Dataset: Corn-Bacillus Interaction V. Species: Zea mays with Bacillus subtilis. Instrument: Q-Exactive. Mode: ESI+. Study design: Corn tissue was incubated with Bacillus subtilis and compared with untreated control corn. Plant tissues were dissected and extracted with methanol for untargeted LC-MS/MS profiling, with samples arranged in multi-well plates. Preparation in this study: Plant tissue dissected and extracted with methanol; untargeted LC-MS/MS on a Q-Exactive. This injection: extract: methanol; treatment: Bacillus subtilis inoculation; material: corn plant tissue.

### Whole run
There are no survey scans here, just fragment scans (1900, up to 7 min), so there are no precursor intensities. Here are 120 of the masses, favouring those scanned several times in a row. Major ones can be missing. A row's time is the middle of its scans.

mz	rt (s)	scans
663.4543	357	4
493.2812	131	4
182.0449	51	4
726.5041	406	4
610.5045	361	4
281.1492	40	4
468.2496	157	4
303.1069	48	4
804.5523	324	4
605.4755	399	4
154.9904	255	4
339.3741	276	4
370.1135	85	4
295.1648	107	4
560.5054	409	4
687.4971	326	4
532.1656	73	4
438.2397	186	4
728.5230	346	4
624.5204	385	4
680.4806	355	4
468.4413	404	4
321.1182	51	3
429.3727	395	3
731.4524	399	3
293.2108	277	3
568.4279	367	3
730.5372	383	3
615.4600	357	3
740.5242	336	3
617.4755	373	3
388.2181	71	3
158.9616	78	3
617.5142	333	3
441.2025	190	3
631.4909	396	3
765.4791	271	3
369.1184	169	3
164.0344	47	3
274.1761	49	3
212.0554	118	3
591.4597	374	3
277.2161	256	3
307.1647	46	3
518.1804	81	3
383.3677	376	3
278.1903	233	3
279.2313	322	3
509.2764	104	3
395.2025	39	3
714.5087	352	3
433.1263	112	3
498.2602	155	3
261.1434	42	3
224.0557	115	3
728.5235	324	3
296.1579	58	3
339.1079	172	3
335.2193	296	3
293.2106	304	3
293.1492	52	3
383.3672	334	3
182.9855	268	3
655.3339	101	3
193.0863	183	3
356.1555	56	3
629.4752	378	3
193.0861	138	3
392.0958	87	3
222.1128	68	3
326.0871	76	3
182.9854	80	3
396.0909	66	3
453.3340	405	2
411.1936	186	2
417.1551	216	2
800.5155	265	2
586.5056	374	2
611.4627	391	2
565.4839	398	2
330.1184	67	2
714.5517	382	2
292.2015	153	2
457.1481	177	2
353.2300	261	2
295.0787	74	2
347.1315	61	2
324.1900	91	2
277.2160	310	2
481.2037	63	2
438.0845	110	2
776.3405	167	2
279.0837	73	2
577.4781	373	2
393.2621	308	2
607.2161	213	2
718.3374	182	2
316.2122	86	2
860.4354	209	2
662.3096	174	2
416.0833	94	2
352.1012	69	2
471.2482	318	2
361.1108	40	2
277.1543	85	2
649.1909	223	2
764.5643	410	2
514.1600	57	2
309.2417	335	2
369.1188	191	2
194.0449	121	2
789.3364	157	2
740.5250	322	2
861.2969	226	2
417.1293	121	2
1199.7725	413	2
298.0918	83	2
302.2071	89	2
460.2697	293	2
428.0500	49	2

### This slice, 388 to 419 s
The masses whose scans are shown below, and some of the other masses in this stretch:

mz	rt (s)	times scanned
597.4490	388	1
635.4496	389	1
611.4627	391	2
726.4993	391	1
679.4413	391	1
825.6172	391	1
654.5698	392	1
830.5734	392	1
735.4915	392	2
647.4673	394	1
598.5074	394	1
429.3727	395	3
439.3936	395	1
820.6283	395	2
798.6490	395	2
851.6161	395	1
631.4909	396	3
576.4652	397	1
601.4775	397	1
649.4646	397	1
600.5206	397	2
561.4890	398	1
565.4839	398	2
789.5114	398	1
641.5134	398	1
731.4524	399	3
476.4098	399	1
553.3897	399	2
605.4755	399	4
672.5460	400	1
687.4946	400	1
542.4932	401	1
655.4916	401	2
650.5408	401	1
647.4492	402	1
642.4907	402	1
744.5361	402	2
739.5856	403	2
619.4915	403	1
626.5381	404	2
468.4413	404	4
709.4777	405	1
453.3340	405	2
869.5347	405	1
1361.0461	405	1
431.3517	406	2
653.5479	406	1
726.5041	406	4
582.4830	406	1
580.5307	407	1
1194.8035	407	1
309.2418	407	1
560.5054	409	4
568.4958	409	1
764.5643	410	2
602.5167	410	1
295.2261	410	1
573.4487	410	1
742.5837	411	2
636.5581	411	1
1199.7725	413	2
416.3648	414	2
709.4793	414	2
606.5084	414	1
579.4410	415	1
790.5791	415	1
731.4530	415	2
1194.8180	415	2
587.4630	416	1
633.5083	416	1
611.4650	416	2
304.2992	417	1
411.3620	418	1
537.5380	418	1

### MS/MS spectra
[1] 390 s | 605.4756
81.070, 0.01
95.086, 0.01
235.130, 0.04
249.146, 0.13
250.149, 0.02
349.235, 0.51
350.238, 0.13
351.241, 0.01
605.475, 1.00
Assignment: Ion formula probably C35H66NaO6+. Confidence 0.62.
Assigned peaks: 605.475: precursor | 349.235: C19H34NaO4+ | 249.146: C13H22NaO3+ | 235.130: C12H20NaO3+

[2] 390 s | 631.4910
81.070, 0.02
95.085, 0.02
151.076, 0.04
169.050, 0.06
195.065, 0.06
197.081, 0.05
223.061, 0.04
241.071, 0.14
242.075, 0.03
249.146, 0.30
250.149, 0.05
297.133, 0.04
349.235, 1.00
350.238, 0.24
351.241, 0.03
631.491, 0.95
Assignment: Ion formula probably C37H68NaO6+.
Assigned peaks: 631.491: precursor | 349.235: C19H34NaO4+ | 249.146: C13H22NaO3+ | 197.081: C10H13O4+ | 195.065: C10H11O4+ | 169.050: C8H9O4+ | 151.076: C9H11O2+

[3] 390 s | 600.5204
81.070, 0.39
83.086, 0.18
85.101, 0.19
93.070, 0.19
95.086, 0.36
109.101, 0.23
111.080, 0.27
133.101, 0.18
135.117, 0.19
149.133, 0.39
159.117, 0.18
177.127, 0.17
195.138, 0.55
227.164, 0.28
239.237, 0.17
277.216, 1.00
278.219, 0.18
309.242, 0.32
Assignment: Ion formula probably C35H70NO6+. Confidence 0.59.
Assigned peaks: 309.242: C19H33O3+ | 277.216: C18H29O2+ | 239.237: C16H31O+ | 227.164: C13H23O3+ | 195.138: C12H19O2+ | 177.127: C12H17O+ | 159.117: C12H15+ | 149.133: C11H17+ | 135.117: C10H15+ | 133.101: C10H13+ | 111.080: C7H11O+ | 109.101: C8H13+ | 95.086: C7H11+ | 93.070: C7H9+ | 85.101: C6H13+ | 83.086: C6H11+ | 81.070: C6H9+

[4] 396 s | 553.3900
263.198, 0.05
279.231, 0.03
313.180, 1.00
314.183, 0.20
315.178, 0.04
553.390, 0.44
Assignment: C30H58NaO5S+; most likely C30H58O5S as [M+Na]+. No structure assigned. Confidence 0.71.
Possible structures for C30H58O5S [M+Na]+ (probability): Didodecyl 3,3'-sulphinylbispropionate, CCCCCCCCCCCCOC(=O)CC[S+]([O-])CCC(=O)OCCCCCCCCCCCC 37% | not listed 63%
Assigned peaks: 553.390: precursor | 313.180: C15H30NaO3S+ | 263.198: C15H28NaO2+

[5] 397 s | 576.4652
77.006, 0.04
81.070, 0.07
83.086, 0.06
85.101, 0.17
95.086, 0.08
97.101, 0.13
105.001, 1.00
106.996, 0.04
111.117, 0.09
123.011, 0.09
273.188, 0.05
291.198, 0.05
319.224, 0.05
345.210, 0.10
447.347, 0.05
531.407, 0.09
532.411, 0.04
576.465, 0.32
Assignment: C32H66NO5S+; most likely C32H62O5S as [M+NH4]+. No structure assigned. Confidence 0.81. Class: Carboxylic acids and derivatives.
Possible structures for C32H62O5S [M+NH4]+ (probability): CCCCCCCCCCCCCCOC(=O)CCS(=O)CCC(=O)OCCCCCCCCCCCC (in silico) 19% | not listed 81%
Assigned peaks: 576.465: precursor | 531.407: C30H59O5S+ loss of C2H7N | 291.198: C15H31O3S+ | 273.188: C15H29O2S+ | 123.011: C3H7O3S+ | 111.117: C8H15+ | 105.001: C3H5O2S+ | 97.101: C7H13+ | 95.086: C7H11+ | 85.101: C6H13+ | 83.086: C6H11+ | 81.070: C6H9+ | 77.006: C2H5OS+

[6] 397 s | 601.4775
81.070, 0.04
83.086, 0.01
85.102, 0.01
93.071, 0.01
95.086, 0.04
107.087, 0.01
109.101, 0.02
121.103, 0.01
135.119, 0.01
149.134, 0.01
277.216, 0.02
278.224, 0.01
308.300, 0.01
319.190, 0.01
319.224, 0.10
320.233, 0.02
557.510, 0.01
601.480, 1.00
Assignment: Ion formula probably C36H66NaO5+. A better scan would help confirm this. Confidence 0.64.
Assigned peaks: 601.480: precursor | 319.224: C18H32NaO3+ | 278.224: C18H30O2+• | 277.216: C18H29O2+ | 109.101: C8H13+ | 95.086: C7H11+ | 93.071: C7H9+ | 85.102: C6H13+ | 83.086: C6H11+ | 81.070: C6H9+

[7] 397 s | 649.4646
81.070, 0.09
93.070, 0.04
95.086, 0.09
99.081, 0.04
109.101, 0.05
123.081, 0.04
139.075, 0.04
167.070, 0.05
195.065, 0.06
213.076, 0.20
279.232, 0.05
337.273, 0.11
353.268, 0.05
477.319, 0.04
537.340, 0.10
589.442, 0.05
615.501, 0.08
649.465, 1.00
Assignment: C36H66NaO8+; most likely C36H66O8 as [M+Na]+. No structure assigned. Confidence 0.84. Class: Carboxylic acids and derivatives. A better scan would help confirm this.
Assigned peaks: 649.465: precursor | 589.442: C34H62NaO6+ loss of C2H4O2 | 537.340: C28H50NaO8+ | 477.319: C26H46NaO6+ | 279.232: C18H31O2+ | 213.076: C10H13O5+ | 195.065: C10H11O4+ | 167.070: C9H11O3+ | 139.075: C8H11O2+ | 123.081: C8H11O+ | 109.101: C8H13+ | 99.081: C6H11O+ | 95.086: C7H11+ | 93.070: C7H9+ | 81.070: C6H9+

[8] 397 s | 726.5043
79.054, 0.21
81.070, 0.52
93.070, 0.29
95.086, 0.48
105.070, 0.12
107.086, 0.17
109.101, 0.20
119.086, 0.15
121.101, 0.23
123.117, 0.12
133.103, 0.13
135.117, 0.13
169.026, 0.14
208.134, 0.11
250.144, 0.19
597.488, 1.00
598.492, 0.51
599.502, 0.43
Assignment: Composition C38H74NNaO8P+; not identified further. Another ion of the same compound would help confirm this. Confidence 0.96.
Assigned peaks: 599.502: C37H68NaO4+ | 598.492: C33H70NNaO4P+ | 250.144: C14H20NO3+ | 208.134: C12H18NO2+ | 135.117: C10H15+ | 123.117: C9H15+ | 121.101: C9H13+ | 119.086: C9H11+ | 109.101: C8H13+ | 107.086: C8H11+ | 105.070: C8H9+ | 95.086: C7H11+ | 93.070: C7H9+ | 81.070: C6H9+ | 79.054: C6H7+

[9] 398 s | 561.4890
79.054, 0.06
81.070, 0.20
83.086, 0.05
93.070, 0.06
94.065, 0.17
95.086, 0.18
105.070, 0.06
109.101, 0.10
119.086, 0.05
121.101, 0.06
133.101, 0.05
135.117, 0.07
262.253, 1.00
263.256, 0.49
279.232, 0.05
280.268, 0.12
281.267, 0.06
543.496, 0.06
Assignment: Composition C36H65O4+; not identified further. A better scan would help confirm this. Some main peaks are unassigned, so the spectrum may be mixed.

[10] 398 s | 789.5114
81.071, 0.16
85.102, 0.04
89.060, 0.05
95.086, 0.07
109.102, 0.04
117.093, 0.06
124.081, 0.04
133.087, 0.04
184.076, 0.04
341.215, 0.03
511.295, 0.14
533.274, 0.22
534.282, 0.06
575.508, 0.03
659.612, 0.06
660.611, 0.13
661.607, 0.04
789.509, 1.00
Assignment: Ion formula probably C43H74NaO11+.

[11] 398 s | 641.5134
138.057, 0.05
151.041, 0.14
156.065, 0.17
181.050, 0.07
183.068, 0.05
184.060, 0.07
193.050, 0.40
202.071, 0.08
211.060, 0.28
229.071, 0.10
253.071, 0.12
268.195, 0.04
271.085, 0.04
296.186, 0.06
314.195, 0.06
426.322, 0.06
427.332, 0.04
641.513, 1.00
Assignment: Ion formula probably C39H70NaO5+. A better scan would help confirm this.

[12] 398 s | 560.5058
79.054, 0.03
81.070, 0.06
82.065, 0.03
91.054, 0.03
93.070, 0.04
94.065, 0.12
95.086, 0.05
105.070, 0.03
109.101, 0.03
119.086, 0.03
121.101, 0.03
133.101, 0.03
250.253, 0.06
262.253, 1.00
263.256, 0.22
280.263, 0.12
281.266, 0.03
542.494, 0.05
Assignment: C36H66NO3+; most likely C36H65NO3 as [M+H]+. No structure assigned. Confidence 0.92.
Assigned peaks: 542.494: C36H64NO2+ loss of H2O | 280.263: C18H34NO+ | 262.253: C18H32N+ | 250.253: C17H32N+ | 95.086: C7H11+ | 94.065: C6H8N+ | 81.070: C6H9+

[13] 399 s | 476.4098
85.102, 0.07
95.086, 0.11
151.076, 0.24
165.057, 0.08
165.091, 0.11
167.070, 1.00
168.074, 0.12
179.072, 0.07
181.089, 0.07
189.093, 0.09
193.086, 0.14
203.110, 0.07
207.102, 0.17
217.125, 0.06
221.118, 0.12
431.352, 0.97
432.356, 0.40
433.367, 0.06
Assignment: Losses from the precursor: C2H7N to 431.352. Small ions: 95.086 C7H11+, 85.102 C6H13+. No formula scored well. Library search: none.

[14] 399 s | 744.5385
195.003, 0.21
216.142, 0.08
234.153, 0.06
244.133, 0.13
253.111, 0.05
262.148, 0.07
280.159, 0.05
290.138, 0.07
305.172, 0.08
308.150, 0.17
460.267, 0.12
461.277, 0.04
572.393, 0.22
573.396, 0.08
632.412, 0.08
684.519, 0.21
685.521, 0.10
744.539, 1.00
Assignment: Losses from the precursor: C2H4O2 to 684.519. No formula scored well. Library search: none.

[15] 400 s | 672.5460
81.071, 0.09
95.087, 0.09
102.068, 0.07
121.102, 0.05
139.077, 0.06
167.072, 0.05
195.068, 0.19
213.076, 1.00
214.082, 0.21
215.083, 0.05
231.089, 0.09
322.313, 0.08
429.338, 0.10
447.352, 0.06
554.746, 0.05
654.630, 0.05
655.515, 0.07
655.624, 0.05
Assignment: Small ions: 95.087 C7H11+, 81.071 C6H9+. No formula scored well. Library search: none.

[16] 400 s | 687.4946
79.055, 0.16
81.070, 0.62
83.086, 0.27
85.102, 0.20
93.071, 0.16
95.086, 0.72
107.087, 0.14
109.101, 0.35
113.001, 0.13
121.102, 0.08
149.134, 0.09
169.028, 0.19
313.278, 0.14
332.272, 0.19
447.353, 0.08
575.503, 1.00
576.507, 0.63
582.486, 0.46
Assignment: C38H72O8P+; most likely C38H71O8P as [M+H]+. No structure assigned. Confidence 0.83. Class: Glycerophospholipids.
Possible structures for C38H71O8P [M+H]+ (probability): CCCCCC=CCC=CCCCCCCCC(=O)OC(COC(=O)CCCCCCCCCCCCCCC)COP(=O)(O)OC 21% | CCCCCCCC=CCCCCCCCC(=O)OCC(COP(=O)(O)OC)OC(=O)CCCCCCCC=CCCCCCCC 5% | not listed 74%
Assigned peaks: 575.503: C37H67O4+ | 332.272: C22H36O2+• | 113.001: CH6O4P+ | 109.101: C8H13+ | 95.086: C7H11+ | 93.071: C7H9+ | 85.102: C6H13+ | 83.086: C6H11+ | 81.070: C6H9+ | 79.055: C6H7+

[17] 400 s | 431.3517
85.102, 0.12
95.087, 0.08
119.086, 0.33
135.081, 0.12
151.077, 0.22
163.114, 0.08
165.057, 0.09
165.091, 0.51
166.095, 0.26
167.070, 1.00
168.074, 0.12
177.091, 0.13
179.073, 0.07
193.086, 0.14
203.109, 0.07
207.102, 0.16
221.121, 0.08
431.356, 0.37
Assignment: Composition C28H47O3+; not identified further. Confidence 0.93.
Possible structures for C28H46O3 [M+H]+ (probability): CC(=CCC1=C(O)C(C)=C(C)C(=O)C1=O)CCCC(C)CCCC(C)CCCC(C)C 12% | CC1=C(C)C2=C(CCC(C)(CCCC(C)CCCC(C)CCCC(C)C)O2)C(=O)C1=O 3% | Cc1c(O)cc2c(c1C)OC(C)(CCCC(C)CCCC(C)CCCC(C)C)CC2=O 3% | not listed 82%
Assigned peaks: 431.356: precursor | 207.102: C12H15O3+ | 193.086: C11H13O3+ | 177.091: C11H13O2+ | 167.070: C9H11O3+ | 165.091: C10H13O2+ | 135.081: C9H11O+ | 119.086: C9H11+ | 85.102: C6H13+

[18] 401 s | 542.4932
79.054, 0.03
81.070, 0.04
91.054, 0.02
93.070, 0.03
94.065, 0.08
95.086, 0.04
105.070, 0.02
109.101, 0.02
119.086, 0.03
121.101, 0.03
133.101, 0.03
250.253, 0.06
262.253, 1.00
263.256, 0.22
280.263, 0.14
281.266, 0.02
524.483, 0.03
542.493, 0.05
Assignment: Tentatively the lipid Cer 36:4;O2 (C36H65NO3, [M+H-H2O]+). Confidence 0.62.
Assigned peaks: 542.493: precursor | 280.263: C18H34NO+ | 262.253: C18H32N+ | 250.253: C17H32N+ | 94.065: C6H8N+

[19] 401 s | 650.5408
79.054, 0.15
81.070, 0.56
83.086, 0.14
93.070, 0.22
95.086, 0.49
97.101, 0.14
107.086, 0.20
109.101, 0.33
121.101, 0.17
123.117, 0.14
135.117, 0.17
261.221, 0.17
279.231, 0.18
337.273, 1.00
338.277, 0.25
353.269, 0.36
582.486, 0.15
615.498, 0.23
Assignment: Small ions: 135.117 C10H15+, 123.117 C9H15+, 121.101 C9H13+, 109.101 C8H13+, 107.086 C8H11+, 97.101 C7H13+, 95.086 C7H11+, 93.070 C7H9+, 83.086 C6H11+, 81.070 C6H9+, 79.054 C6H7+. No formula scored well. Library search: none.

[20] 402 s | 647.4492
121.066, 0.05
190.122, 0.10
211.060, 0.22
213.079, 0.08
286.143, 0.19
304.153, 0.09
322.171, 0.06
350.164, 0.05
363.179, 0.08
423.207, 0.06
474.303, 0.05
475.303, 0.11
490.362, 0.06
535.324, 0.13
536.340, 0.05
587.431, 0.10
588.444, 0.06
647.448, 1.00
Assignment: Composition C36H64NaO8+; not identified further. A better scan would help confirm this.

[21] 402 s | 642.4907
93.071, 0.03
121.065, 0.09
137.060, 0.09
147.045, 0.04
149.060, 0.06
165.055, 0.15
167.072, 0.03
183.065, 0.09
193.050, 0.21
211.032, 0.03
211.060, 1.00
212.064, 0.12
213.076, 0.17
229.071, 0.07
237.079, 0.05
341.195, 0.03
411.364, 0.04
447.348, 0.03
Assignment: Tentatively 4,6-bis(tridecoxycarbonyl)cyclohexane-1,3-dicarboxylic acid, CCCCCCCCCCCCCOC(=O)C1CC(C(=O)OCCCCCCCCCCCCC)C(C(=O)O)CC1C(=O)O or a related isomer (C36H64O8, [M+NH4]+). Confidence 0.50. Class: Carboxylic acids and derivatives.
Assigned peaks: 229.071: C10H13O6+ | 213.076: C10H13O5+ | 211.060: C10H11O5+ | 193.050: C10H9O4+ | 183.065: C9H11O4+ | 165.055: C9H9O3+ | 149.060: C9H9O2+ | 137.060: C8H9O2+ | 121.065: C8H9O+

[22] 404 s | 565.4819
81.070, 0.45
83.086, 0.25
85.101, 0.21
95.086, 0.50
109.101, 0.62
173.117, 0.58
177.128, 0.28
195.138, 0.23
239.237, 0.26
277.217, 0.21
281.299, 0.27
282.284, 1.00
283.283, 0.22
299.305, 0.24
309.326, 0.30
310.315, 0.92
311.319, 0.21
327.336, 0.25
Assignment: Small ions: 109.101 C8H13+, 95.086 C7H11+, 85.101 C6H13+, 83.086 C6H11+, 81.070 C6H9+. No formula scored well. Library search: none.

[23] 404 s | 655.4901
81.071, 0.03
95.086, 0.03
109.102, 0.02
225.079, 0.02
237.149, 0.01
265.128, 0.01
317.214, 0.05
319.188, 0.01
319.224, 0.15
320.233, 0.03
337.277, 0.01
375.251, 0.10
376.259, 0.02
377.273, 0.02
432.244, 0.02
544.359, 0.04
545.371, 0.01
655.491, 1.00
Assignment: C39H68NaO6+; most likely C39H68O6 as [M+Na]+. No structure assigned. Confidence 0.81.
Assigned peaks: 655.491: precursor | 319.224: C18H32NaO3+ | 319.188: C17H28NaO4+ | 237.149: C14H21O3+ | 95.086: C7H11+ | 81.071: C6H9+

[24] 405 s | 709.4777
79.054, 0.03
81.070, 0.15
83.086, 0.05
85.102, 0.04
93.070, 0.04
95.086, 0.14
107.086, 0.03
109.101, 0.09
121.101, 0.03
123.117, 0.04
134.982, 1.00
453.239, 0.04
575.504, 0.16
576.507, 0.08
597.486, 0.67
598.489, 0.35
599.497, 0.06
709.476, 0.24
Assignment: C38H71NaO8P+; most likely C38H71O8P as [M+Na]+. No structure assigned. Confidence 0.96. Class: Glycerophospholipids.
Assigned peaks: 709.476: precursor | 453.239: C22H39NaO6P+ | 134.982: CH5NaO4P+ | 109.101: C8H13+ | 95.086: C7H11+ | 83.086: C6H11+ | 81.070: C6H9+

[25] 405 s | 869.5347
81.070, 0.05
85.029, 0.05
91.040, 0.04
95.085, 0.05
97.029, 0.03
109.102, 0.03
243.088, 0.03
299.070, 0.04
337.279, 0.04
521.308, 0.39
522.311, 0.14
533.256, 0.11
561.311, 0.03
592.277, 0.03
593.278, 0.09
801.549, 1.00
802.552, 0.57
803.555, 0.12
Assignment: Small ions: 95.085 C7H11+, 81.070 C6H9+. No formula scored well. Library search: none.

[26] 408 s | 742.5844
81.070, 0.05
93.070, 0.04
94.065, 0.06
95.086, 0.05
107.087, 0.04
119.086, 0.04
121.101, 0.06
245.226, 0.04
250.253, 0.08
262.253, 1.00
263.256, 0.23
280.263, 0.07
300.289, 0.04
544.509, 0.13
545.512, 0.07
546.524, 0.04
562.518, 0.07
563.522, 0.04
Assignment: [M+H]+ of HexCer 36:2;O3, C42H79NO9. Confidence 0.97.
Assigned peaks: 562.518: C36H68NO3+ | 545.512: C33H69O5+ | 544.509: C36H66NO2+ | 280.263: C18H34NO+ | 262.253: C18H32N+ | 250.253: C17H32N+ | 245.226: C18H29+ | 121.101: C9H13+ | 95.086: C7H11+ | 94.065: C6H8N+ | 81.070: C6H9+

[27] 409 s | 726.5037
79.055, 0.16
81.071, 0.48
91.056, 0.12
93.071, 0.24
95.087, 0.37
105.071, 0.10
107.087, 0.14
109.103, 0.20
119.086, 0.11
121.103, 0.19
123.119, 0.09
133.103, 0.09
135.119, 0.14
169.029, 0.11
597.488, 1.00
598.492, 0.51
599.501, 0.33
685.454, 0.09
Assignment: Composition C38H74NNaO8P+; not identified further. Another ion of the same compound would help confirm this. Confidence 0.94.
Assigned peaks: 599.501: C37H68NaO4+ | 598.492: C33H70NNaO4P+ | 119.086: C9H11+

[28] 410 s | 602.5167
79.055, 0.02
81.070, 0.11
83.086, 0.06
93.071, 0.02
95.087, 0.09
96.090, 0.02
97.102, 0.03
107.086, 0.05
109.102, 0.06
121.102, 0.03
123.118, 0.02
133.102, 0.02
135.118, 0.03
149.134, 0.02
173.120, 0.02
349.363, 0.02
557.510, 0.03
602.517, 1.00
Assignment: Small ions: 107.086 C8H11+, 97.102 C7H13+, 93.071 C7H9+, 83.086 C6H11+, 81.070 C6H9+, 79.055 C6H7+. No formula scored well. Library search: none.

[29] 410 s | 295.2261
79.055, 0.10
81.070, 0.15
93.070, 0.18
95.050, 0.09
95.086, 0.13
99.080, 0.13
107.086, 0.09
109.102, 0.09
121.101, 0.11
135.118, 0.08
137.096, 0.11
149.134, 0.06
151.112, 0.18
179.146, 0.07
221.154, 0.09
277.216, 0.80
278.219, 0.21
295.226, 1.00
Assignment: Composition C18H31O3+; not identified further. Confidence 1.00. Class: Fatty Acyls.
Assigned peaks: 295.226: precursor | 277.216: C18H29O2+ loss of H2O | 221.154: C14H21O2+ loss of C4H10O | 151.112: C10H15O+ | 137.096: C9H13O+ | 121.101: C9H13+ | 107.086: C8H11+ | 99.080: C6H11O+ | 95.086: C7H11+ | 95.050: C6H7O+ | 93.070: C7H9+ | 81.070: C6H9+ | 79.055: C6H7+

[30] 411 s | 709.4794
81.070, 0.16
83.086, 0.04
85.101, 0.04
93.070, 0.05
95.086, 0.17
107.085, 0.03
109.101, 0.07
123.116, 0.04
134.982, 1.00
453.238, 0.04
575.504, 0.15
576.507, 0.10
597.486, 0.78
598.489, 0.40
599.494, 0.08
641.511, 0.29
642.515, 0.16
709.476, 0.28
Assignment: [M+Na]+ of C38H71O8P: CCCCCC=CCC=CCCCCCCCC(=O)OC(COC(=O)CCCCCCCCCCCCCCC)COP(=O)(O)OC, or an isomer much like it. Confidence 0.91. Class: Glycerophospholipids.
Possible structures for C38H71O8P [M+Na]+ (probability): CCCCCC=CCC=CCCCCCCCC(=O)OC(COC(=O)CCCCCCCCCCCCCCC)COP(=O)(O)OC 13% | CCCCCC=CCC=CCCCCCCCCCC(=O)OC(COC(=O)CCCCCCCCCCCCC)COP(=O)(O)OC 4% | CCCCCCC=CCC=CCCCCCCCC(=O)OC(COC(=O)CCCCCCCCCCCCCC)COP(=O)(O)OC 4% | not listed 79%
Assigned peaks: 709.476: precursor | 453.238: C22H39NaO6P+ | 134.982: CH5NaO4P+ | 123.116: C9H15+ | 109.101: C8H13+ | 95.086: C7H11+ | 93.070: C7H9+ | 85.101: C6H13+ | 83.086: C6H11+ | 81.070: C6H9+

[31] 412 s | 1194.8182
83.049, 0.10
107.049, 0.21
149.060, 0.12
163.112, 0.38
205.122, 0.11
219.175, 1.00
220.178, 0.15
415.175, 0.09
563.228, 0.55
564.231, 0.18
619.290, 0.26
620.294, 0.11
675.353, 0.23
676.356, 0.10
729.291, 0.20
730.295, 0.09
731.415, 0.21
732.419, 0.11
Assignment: Likely Antioxidant 1010, CC(C)(C)c1cc(CCC(=O)OCC(COC(=O)CCc2cc(C(C)(C)C)c(O)c(C(C)(C)C)c2)(COC(=O)CCc2cc(C(C)(C)C)c(O)c(C(C)(C)C)c2)COC(=O)CCc2cc(C(C)(C)C)c(O)c(C(C)(C)C)c2)cc(C(C)(C)C)c1O (C73H108O12, [M+NH4]+). Confidence 0.84.
Possible structures for C73H108O12 [M+NH4]+ (probability): Antioxidant 1010, CC(C)(C)c1cc(CCC(=O)OCC(COC(=O)CCc2cc(C(C)(C)C)c(O)c(C(C)(C)C)c2)(COC(=O)CCc2cc(C(C)(C)C)c(O)c(C(C)(C)C)c2)COC(=O)CCc2cc(C(C)(C)C)c(O)c(C(C)(C)C)c2)cc(C(C)(C)C)c1O 84% | not listed 16%
Assigned peaks: 731.415: C44H59O9+ | 729.291: C41H45O12+ | 675.353: C40H51O9+ | 415.175: C23H27O7+ | 219.175: C15H23O+ from *Cc1cc(C(C)(C)C)c(O)c(C(C)(C)C)c1 | 205.122: C13H17O2+ | 163.112: C11H15O+ | 149.060: C9H9O2+ | 107.049: C7H7O+ hydroxybenzyl | 83.049: C5H7O+

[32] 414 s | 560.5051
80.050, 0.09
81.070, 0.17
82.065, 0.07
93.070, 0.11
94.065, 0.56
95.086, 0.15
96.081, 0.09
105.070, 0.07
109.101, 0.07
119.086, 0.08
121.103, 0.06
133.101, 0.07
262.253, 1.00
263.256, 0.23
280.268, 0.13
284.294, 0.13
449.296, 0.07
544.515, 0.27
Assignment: C36H66NO3+; most likely C36H65NO3 as [M+H]+. No structure assigned. Confidence 0.91.
Assigned peaks: 284.294: C18H38NO+ | 262.253: C18H32N+ | 133.101: C10H13+ | 119.086: C9H11+ | 109.101: C8H13+ | 105.070: C8H9+ | 96.081: C6H10N+ | 95.086: C7H11+ | 94.065: C6H8N+ | 93.070: C7H9+ | 82.065: C5H8N+ | 81.070: C6H9+ | 80.050: C5H6N+

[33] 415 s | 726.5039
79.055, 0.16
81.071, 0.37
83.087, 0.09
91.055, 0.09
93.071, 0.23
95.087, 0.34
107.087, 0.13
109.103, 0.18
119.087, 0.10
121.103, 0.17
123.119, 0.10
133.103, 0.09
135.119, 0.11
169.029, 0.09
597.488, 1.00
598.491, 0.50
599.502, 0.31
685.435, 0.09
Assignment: Composition C38H74NNaO8P+; not identified further. Another ion of the same compound would help confirm this. Confidence 0.95.
Assigned peaks: 599.502: C37H68NaO4+ | 598.491: C33H70NNaO4P+

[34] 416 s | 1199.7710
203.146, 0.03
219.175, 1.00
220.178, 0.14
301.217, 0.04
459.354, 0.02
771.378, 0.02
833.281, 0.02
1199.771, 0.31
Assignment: Comes out with scan 31, and the two masses fit one molecule, C73H108O12, as [M+NH4]+ there and [M+Na]+ here. [M+Na]+ of C73H108O12: Antioxidant 1010, CC(C)(C)c1cc(CCC(=O)OCC(COC(=O)CCc2cc(C(C)(C)C)c(O)c(C(C)(C)C)c2)(COC(=O)CCc2cc(C(C)(C)C)c(O)c(C(C)(C)C)c2)COC(=O)CCc2cc(C(C)(C)C)c(O)c(C(C)(C)C)c2)cc(C(C)(C)C)c1O. Confidence 0.95.
Possible structures for C73H108O12 [M+Na]+ (probability): Antioxidant 1010, CC(C)(C)c1cc(CCC(=O)OCC(COC(=O)CCc2cc(C(C)(C)C)c(O)c(C(C)(C)C)c2)(COC(=O)CCc2cc(C(C)(C)C)c(O)c(C(C)(C)C)c2)COC(=O)CCc2cc(C(C)(C)C)c(O)c(C(C)(C)C)c2)cc(C(C)(C)C)c1O 95% | not listed 5%
Assigned peaks: 1199.771: precursor | 219.175: C15H23O+ from *Cc1cc(C(C)(C)C)c(O)c(C(C)(C)C)c1

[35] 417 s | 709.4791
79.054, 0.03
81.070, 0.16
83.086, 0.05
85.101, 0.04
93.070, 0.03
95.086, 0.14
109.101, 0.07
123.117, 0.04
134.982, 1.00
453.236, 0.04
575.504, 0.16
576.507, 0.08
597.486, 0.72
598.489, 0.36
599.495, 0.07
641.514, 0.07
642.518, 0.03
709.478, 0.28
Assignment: C38H71NaO8P+; most likely C38H71O8P as [M+Na]+. No structure assigned. Confidence 0.96. Class: Glycerophospholipids.
Assigned peaks: 709.478: precursor | 134.982: CH5NaO4P+ | 109.101: C8H13+ | 95.086: C7H11+ | 83.086: C6H11+ | 81.070: C6H9+

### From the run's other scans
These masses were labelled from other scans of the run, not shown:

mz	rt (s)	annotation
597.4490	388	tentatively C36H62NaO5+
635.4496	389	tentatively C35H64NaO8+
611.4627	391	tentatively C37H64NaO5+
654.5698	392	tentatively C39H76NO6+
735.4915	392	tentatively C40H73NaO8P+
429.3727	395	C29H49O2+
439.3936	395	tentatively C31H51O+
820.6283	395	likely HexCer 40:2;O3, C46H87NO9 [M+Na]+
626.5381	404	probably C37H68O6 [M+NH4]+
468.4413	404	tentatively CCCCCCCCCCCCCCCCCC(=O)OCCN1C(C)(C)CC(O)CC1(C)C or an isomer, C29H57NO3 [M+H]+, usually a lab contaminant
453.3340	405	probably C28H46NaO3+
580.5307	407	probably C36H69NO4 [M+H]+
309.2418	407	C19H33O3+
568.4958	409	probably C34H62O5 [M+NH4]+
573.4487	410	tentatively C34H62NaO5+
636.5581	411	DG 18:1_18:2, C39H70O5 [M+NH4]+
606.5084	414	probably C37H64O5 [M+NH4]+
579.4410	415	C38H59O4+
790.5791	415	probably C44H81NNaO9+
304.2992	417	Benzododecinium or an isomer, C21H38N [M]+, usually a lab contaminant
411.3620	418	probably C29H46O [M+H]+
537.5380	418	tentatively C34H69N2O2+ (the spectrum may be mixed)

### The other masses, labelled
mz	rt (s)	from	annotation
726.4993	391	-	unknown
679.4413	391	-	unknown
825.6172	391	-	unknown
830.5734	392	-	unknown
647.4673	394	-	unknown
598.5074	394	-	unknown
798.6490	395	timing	probably [M+H]+ of the molecule that gives 820.6283 (likely HexCer 40:2;O3)
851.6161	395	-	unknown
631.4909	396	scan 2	tentatively C37H68NaO6+
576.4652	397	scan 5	probably C32H62O5S [M+NH4]+
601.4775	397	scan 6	tentatively C36H66NaO5+
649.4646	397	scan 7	probably C36H66O8 [M+Na]+
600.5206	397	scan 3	tentatively C35H70NO6+
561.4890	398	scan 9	probably C36H65O4+ (the spectrum may be mixed)
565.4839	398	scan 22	unknown
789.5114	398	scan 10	tentatively C43H74NaO11+
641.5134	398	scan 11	tentatively C39H70NaO5+
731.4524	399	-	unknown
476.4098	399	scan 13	unknown
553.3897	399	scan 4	probably C30H58O5S [M+Na]+
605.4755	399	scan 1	tentatively C35H66NaO6+
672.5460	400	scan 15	unknown
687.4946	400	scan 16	probably C38H71O8P [M+H]+
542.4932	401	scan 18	tentatively Cer 36:4;O2, C36H65NO3 [M+H-H2O]+
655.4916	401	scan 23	probably C39H68O6 [M+Na]+
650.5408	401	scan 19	unknown
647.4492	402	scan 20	probably C36H64NaO8+
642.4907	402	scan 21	tentatively 4,6-bis(tridecoxycarbonyl)cyclohexane-1,3-dicarboxylic acid or an isomer, C36H64O8 [M+NH4]+, usually a lab contaminant
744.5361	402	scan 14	unknown
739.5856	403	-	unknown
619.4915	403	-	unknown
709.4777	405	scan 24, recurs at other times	probably C38H71O8P [M+Na]+ (perhaps background, or a peak's tail)
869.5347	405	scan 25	unknown
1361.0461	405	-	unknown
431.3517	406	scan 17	C28H47O3+
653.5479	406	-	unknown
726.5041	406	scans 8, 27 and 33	probably C38H74NNaO8P+
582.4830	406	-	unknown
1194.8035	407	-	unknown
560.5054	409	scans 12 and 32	probably C36H65NO3 [M+H]+
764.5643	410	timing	probably [M+Na]+ of the molecule that gives 742.5837 (HexCer 36:2;O3)
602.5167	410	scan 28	unknown
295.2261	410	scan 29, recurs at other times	C18H31O3+ (perhaps background, or a peak's tail)
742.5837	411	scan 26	HexCer 36:2;O3, C42H79NO9 [M+H]+
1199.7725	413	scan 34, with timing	probably [M+Na]+ of the molecule that gives 1194.8180 (likely Antioxidant 1010), usually a lab contaminant
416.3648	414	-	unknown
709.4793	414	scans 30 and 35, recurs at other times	CCCCCC=CCC=CCCCCCCCC(=O)OC(COC(=O)CCCCCCCCCCCCCCC)COP(=O)(O)OC or an isomer, C38H71O8P [M+Na]+ (perhaps background, or a peak's tail)
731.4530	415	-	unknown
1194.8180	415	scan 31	likely Antioxidant 1010, C73H108O12 [M+NH4]+, usually a lab contaminant
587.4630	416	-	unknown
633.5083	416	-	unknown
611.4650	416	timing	probably [M+Na]+ of the molecule that gives 606.5084 (C37H64O5)

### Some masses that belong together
- At 395 s, 2 masses probably come from one molecule, likely HexCer 40:2;O3 (C46H87NO9): 820.6283 [M+Na]+ and 798.6490 [M+H]+.
- At 411 s, 2 masses probably come from one molecule, HexCer 36:2;O3 (C42H79NO9): 742.5837 [M+H]+ and 764.5643 [M+Na]+.
- At 414 s, 2 masses probably come from one molecule, C37H64O5: 606.5084 [M+NH4]+ and 611.4650 [M+Na]+.
- At 415 s, 2 masses probably come from one molecule, likely Antioxidant 1010 (C73H108O12), usually a lab contaminant: 1194.8180 [M+NH4]+ and 1199.7725 [M+Na]+.